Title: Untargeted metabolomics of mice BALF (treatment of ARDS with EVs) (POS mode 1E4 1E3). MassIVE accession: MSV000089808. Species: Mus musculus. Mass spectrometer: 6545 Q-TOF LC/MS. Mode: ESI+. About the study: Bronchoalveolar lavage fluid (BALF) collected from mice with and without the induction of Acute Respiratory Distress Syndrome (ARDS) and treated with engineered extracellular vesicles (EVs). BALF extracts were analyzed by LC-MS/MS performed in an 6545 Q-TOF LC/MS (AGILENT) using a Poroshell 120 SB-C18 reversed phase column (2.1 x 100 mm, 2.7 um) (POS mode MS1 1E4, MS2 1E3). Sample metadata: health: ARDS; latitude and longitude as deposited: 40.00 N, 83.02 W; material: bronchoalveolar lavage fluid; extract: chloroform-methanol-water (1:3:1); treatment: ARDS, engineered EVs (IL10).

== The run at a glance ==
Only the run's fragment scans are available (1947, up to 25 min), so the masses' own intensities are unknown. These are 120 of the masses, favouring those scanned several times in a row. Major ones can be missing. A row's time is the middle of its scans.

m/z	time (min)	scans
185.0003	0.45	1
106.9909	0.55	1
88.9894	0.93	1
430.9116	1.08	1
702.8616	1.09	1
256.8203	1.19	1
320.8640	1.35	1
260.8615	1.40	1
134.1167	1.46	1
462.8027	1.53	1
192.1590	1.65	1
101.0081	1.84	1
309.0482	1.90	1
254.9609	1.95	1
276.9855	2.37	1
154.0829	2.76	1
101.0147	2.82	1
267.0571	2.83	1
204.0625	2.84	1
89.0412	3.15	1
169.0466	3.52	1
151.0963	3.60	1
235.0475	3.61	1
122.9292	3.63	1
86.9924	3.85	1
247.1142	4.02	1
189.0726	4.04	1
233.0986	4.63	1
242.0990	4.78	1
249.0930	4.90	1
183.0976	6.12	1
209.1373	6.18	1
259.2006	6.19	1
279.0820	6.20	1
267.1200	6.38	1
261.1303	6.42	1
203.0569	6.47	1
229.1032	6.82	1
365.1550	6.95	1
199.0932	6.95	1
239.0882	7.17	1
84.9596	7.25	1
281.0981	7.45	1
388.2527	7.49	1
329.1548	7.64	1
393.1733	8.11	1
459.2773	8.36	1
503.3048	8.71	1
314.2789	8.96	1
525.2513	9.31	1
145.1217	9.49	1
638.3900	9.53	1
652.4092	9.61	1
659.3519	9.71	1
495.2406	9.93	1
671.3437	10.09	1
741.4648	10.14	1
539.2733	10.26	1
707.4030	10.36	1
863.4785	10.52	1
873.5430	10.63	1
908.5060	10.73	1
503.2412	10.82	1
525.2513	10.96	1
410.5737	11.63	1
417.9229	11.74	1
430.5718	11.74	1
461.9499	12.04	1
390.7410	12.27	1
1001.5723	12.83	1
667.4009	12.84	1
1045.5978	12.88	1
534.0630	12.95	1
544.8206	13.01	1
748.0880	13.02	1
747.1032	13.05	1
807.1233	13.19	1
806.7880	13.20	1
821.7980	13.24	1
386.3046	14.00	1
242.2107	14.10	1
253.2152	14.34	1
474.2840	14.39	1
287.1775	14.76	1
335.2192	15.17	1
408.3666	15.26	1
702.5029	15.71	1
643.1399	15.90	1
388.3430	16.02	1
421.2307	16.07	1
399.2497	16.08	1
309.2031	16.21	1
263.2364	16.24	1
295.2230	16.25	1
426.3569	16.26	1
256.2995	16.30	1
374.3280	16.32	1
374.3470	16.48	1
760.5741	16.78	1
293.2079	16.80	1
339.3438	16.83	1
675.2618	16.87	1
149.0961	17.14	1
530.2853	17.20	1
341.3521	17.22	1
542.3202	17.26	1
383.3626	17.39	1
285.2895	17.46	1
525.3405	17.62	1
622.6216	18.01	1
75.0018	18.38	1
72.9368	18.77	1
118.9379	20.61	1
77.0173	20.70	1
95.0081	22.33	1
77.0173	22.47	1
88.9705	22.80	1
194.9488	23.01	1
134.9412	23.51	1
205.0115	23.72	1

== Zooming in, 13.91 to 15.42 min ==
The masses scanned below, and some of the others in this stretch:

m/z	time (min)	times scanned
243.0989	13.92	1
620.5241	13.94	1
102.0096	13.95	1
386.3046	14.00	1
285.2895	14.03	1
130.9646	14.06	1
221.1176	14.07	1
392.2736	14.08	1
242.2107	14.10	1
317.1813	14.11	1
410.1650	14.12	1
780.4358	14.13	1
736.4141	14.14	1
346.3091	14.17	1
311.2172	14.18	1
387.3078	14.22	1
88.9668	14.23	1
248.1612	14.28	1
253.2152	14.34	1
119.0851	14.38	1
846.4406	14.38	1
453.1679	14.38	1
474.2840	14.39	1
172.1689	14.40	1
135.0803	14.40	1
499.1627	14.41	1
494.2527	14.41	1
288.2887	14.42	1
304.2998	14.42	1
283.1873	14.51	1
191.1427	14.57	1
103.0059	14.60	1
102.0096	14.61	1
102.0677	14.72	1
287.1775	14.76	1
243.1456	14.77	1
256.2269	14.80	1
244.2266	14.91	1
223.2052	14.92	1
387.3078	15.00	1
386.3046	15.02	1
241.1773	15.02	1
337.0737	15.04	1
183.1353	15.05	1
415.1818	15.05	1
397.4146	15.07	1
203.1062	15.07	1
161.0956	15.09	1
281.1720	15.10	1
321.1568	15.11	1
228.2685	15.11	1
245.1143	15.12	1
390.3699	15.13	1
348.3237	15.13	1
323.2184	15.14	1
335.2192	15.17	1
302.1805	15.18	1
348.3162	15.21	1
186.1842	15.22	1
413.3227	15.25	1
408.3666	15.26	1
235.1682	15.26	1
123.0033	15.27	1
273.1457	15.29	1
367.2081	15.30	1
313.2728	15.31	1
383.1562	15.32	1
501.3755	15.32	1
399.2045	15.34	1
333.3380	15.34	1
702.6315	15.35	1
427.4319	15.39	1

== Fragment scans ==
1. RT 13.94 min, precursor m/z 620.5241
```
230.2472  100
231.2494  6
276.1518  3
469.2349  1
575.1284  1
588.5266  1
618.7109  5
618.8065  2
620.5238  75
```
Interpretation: Tentative formulas, best first: C38H70NO5+ 0.47.

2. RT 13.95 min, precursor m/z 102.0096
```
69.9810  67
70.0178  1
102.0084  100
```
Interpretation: Reads as inorganic or metal-containing ion. A better scan would help confirm this.

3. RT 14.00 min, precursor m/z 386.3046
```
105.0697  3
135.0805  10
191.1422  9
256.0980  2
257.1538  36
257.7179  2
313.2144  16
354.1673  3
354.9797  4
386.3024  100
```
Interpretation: Tentatively 2,2'-Methylenebis(6-tert-butyl-4-ethylphenol), CCc1cc(Cc2cc(CC)cc(C(C)(C)C)c2O)c(O)c(C(C)(C)C)c1 or a related isomer (C25H36O2, [M+NH4]+).
Candidates for C25H36O2 [M+NH4]+, with the chance of each: 2,2'-Methylenebis(6-tert-butyl-4-ethylphenol), CCc1cc(Cc2cc(CC)cc(C(C)(C)C)c2O)c(O)c(C(C)(C)C)c1 (30%); Cc1cc(C(C)(C)C)c(O)c(C)c1Cc1c(C)cc(C(C)(C)C)c(O)c1C (17%); other (53%)

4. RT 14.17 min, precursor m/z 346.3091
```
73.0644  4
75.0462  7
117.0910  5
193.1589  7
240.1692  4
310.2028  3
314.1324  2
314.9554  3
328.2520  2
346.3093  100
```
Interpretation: Best ion formula, uncertain: C23H40NO+. A better scan would help confirm this.

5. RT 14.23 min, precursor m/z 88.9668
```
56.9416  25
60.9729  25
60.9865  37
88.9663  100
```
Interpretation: Reads as inorganic or metal-containing ion.

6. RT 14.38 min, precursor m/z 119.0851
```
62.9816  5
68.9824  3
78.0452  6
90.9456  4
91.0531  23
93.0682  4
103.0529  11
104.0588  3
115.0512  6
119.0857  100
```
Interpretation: The ion is C9H11+.

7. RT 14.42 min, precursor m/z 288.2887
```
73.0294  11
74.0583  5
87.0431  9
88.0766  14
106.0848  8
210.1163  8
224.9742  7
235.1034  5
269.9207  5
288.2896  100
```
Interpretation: Best ion formula, uncertain: C17H38NO2+.

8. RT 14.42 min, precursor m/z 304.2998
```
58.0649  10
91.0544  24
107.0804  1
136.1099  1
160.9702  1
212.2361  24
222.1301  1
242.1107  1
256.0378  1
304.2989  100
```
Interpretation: [M]+ of C21H38N: Benzododecinium, CCCCCCCCCCCC[N+](C)(C)Cc1ccccc1, or an isomer much like it.

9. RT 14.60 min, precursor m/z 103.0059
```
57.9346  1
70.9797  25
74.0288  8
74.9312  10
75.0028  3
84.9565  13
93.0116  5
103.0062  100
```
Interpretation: Reads as inorganic or metal-containing ion.

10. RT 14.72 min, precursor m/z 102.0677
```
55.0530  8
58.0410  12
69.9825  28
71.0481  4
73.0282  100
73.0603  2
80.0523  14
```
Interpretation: No annotation.

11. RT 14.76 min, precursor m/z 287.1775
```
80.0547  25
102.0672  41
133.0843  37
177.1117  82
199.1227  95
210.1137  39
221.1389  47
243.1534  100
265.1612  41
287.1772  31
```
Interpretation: No annotation.

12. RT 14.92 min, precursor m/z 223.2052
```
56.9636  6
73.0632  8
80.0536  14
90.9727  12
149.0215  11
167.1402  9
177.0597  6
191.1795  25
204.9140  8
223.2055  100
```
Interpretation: Neutral losses: CH4O to 191.1795. Best ion formula, uncertain: C15H27O+. A better scan would help confirm this.

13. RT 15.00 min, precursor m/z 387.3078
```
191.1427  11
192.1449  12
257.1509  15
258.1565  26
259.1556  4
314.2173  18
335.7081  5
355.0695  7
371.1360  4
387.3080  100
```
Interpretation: The ion is C25H40NO2+. What was isolated is the M+1 isotope of that ion.

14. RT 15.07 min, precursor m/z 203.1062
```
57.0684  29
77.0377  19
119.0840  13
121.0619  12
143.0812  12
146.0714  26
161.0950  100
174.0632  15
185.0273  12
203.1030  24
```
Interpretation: Neutral losses: C2H2O to 161.0950. Ion C13H15O2+, likely [M+H]+ of C13H14O2; structure open.

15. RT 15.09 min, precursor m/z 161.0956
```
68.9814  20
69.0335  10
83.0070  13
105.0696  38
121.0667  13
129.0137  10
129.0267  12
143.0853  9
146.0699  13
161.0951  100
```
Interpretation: Neutral losses: H2O to 143.0853. Best ion formula, uncertain: C11H13O+.

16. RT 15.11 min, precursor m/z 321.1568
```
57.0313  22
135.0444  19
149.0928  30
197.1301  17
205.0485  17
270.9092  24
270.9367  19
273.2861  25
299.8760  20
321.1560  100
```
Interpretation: Best ion formula, uncertain: C18H22N2NaO2+.

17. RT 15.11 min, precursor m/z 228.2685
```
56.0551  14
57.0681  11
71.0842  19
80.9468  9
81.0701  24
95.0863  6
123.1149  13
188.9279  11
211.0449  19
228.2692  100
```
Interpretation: No confident match or formula.

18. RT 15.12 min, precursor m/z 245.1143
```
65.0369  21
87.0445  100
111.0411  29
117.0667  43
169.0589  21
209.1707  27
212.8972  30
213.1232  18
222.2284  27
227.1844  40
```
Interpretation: Best ion formula, uncertain: C13H18NaO3+.

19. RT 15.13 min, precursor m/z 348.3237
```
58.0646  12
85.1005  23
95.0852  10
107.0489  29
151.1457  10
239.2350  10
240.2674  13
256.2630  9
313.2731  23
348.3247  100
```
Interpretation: Best ion formula, uncertain: C23H42NO+. A better scan would help confirm this.

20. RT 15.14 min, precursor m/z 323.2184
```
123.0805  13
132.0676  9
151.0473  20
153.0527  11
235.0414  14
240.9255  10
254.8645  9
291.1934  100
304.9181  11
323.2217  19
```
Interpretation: Best ion formula, uncertain: C19H31O4+. A better scan would help confirm this.

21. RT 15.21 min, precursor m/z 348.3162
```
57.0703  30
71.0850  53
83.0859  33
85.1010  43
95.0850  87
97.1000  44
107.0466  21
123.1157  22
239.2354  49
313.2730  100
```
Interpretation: Not annotated.

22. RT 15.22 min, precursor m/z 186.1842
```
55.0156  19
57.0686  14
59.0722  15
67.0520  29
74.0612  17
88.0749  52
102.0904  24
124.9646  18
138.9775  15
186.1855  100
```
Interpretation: Ion C11H24NO+, likely [M+H]+ of C11H23NO; structure open.

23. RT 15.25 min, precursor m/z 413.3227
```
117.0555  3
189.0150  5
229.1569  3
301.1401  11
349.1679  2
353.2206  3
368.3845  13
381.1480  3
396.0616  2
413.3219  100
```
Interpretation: Best ion formula, uncertain: C22H46NaO5+. This ion alone may not settle the call.

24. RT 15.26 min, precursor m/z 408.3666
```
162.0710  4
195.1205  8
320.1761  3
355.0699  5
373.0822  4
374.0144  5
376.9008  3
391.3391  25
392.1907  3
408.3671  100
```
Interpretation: Neutral losses: NH3 to 391.3391. Best ion formula, uncertain: C22H50NO5+. A better scan would help confirm this.

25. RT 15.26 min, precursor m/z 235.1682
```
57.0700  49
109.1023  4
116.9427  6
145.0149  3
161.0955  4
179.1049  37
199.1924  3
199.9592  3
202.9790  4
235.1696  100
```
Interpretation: Neutral losses: C4H8 to 179.1049. Ion C15H23O2+, likely [M+H]+ of C15H22O2; structure open. A better scan would help confirm this.
Candidates for C15H22O2 [M+H]+, with the chance of each: 3,5-Ditert-butyl-4-hydroxybenzaldehyde, CC(C)(C)c1cc(C=O)cc(C(C)(C)C)c1O (30%); Petasol, C=C(C)C1CC2(C)C(=CC1=O)CCC(O)C2C (30%); 3,5-Di-tert-butylsalicylaldehyde, CC(C)(C)c1cc(C=O)c(O)c(C(C)(C)C)c1 (5%); other (35%)

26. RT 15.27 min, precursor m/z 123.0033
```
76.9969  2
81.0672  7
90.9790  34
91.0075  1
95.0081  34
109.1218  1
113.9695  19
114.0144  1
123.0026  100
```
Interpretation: Reads as inorganic or metal-containing ion. A better scan would help confirm this.

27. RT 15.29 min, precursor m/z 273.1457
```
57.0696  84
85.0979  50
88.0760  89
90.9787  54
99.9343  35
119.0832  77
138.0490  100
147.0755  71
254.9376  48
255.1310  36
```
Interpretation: Unknown.

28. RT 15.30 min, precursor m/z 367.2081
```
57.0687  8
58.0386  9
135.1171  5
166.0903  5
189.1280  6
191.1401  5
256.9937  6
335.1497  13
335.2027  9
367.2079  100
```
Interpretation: No confident match or formula.

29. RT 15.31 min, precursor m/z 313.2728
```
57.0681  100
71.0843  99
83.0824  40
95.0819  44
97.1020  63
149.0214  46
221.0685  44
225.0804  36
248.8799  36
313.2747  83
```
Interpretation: No annotation.

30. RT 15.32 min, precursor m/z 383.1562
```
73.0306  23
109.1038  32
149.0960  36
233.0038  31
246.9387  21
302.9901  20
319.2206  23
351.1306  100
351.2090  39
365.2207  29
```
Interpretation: Neutral losses: CH4O to 351.1306.

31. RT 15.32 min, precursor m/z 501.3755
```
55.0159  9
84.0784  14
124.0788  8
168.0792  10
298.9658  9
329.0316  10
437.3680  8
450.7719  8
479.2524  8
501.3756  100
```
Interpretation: Unknown.

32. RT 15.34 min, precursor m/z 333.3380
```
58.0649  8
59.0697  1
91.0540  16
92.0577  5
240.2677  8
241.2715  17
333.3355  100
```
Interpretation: No annotation.

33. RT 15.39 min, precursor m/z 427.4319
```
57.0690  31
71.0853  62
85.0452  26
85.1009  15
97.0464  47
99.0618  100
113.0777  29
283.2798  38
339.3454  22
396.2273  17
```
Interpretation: No annotation.

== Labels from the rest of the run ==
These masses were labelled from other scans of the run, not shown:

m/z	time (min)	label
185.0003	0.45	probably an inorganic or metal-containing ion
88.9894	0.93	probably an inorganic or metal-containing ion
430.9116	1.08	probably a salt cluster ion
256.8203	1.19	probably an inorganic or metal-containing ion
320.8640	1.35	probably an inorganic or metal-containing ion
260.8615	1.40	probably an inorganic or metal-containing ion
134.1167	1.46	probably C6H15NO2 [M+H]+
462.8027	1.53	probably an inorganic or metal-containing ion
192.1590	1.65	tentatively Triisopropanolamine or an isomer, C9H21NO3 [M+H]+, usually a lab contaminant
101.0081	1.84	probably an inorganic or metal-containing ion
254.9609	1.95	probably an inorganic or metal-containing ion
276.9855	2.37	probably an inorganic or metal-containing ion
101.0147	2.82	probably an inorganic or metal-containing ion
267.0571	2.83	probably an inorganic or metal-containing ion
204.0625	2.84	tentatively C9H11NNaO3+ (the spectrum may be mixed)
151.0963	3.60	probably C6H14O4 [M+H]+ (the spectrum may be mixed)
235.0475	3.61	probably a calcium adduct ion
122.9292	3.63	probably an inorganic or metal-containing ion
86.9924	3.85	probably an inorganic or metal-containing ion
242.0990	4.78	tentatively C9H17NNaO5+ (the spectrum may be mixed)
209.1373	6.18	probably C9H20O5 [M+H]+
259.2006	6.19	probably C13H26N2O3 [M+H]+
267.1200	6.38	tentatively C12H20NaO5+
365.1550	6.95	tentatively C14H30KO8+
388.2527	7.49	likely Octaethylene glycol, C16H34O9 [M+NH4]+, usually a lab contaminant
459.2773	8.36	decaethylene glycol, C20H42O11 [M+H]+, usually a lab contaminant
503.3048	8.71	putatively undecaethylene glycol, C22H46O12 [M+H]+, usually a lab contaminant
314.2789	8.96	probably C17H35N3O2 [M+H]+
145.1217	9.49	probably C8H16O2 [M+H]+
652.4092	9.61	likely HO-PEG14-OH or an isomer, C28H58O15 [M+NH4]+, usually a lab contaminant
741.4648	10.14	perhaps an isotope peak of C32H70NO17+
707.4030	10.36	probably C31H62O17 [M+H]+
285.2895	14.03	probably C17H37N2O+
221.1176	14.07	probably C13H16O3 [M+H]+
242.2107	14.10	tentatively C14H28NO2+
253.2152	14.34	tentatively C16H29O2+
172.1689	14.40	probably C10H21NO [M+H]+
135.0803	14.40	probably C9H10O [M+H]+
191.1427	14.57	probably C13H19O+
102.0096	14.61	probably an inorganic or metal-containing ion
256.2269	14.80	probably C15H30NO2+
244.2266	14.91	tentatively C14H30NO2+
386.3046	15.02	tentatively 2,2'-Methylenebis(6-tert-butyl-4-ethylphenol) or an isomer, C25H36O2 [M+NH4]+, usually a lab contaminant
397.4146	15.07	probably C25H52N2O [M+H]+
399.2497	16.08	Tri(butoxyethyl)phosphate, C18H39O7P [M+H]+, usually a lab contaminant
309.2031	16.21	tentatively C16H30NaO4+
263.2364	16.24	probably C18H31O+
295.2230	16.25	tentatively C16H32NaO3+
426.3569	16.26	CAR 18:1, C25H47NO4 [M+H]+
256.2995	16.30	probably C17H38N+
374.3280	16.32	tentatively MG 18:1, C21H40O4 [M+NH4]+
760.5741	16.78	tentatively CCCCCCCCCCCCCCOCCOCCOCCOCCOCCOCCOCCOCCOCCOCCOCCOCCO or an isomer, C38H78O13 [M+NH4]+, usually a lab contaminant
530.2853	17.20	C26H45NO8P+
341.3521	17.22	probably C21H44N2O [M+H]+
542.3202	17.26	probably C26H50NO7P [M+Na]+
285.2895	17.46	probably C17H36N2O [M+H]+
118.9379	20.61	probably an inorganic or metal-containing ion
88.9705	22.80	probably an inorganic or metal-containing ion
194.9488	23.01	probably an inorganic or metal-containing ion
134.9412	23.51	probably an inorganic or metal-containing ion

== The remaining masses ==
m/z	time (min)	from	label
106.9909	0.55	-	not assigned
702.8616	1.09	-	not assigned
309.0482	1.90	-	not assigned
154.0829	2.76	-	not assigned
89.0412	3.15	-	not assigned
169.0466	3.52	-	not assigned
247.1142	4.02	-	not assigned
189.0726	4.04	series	probably an ethoxylated polymer, one of a series with steps of C2H4O
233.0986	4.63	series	probably an ethoxylated polymer, one of a series with steps of C2H4O
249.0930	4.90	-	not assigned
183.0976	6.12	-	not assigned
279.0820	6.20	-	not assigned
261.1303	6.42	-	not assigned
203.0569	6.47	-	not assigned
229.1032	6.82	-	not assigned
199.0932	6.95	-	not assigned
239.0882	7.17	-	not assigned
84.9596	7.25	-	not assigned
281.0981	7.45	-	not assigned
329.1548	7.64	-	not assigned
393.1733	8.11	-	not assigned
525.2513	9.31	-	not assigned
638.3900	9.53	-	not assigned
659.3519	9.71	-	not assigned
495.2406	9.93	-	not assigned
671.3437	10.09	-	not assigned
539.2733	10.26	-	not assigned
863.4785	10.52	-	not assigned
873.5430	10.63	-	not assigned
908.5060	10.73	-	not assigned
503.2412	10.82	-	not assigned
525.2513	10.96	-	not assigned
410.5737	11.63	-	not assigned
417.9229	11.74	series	probably an ethoxylated polymer, one of a series with steps of C2H4O
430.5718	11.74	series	probably an ethoxylated polymer, one of a series with steps of C2H4O
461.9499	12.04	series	probably an ethoxylated polymer, one of a series with steps of C2H4O
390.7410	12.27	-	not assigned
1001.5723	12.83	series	probably an ethoxylated polymer, one of a series with steps of C2H4O
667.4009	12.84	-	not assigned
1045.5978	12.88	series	probably an ethoxylated polymer, one of a series with steps of C2H4O
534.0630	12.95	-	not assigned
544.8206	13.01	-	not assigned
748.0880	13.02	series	probably an ethoxylated polymer, one of a series with steps of C2H4O
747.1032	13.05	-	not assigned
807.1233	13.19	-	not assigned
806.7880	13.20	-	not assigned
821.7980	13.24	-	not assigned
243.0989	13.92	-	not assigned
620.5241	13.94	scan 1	not assigned
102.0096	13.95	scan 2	probably an inorganic or metal-containing ion
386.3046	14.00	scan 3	tentatively 2,2'-Methylenebis(6-tert-butyl-4-ethylphenol) or an isomer, C25H36O2 [M+NH4]+, usually a lab contaminant
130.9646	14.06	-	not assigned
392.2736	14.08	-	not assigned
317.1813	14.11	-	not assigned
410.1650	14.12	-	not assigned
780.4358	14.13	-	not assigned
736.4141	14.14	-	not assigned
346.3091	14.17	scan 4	tentatively C23H40NO+
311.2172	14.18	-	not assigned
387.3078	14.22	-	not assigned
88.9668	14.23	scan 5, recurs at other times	probably an inorganic or metal-containing ion (perhaps background, or a peak's tail)
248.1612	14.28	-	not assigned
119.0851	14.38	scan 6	C9H11+
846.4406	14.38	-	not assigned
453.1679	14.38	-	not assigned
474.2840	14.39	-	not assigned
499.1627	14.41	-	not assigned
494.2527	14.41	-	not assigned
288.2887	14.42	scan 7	tentatively C17H38NO2+
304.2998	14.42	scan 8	Benzododecinium or an isomer, C21H38N [M]+, usually a lab contaminant
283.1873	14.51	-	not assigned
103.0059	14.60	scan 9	probably an inorganic or metal-containing ion
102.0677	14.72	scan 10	not assigned
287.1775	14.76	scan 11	not assigned
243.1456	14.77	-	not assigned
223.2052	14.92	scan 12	tentatively C15H27O+
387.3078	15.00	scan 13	perhaps an isotope peak of C25H40NO2+
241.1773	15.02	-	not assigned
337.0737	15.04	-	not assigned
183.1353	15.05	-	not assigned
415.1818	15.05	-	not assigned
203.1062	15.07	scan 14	probably C13H14O2 [M+H]+
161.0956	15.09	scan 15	tentatively C11H13O+
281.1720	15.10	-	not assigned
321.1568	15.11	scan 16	tentatively C18H22N2NaO2+
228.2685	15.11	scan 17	not assigned
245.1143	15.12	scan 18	tentatively C13H18NaO3+
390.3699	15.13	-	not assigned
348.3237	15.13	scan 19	tentatively C23H42NO+
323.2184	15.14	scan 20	tentatively C19H31O4+
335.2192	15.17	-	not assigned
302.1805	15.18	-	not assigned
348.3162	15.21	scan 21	not assigned
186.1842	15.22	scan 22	probably C11H23NO [M+H]+
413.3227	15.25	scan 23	tentatively C22H46NaO5+
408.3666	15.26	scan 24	tentatively C22H50NO5+
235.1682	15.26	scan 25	probably C15H22O2 [M+H]+
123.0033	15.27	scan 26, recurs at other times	probably an inorganic or metal-containing ion (perhaps background, or a peak's tail)
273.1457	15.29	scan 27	not assigned
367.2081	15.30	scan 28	not assigned
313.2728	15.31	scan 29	not assigned
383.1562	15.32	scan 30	not assigned
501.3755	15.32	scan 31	not assigned
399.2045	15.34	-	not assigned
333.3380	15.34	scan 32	not assigned
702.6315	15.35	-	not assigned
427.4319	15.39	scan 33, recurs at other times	not assigned (perhaps background, or a peak's tail)
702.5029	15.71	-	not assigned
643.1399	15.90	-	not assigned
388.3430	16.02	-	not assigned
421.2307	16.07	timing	probably [M+Na]+ of the molecule that gives 399.2497 (Tri(butoxyethyl)phosphate), usually a lab contaminant
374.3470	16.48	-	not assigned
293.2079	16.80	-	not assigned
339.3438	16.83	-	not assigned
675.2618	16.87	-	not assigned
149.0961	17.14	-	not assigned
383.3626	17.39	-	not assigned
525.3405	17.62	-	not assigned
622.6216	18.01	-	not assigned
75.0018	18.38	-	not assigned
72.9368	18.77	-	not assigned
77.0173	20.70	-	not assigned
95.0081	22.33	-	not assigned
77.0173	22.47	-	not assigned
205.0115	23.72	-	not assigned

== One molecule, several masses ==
- At 16.08 min, 2 masses probably come from one molecule, Tri(butoxyethyl)phosphate (C18H39O7P), usually a lab contaminant: 399.2497 [M+H]+ and 421.2307 [M+Na]+.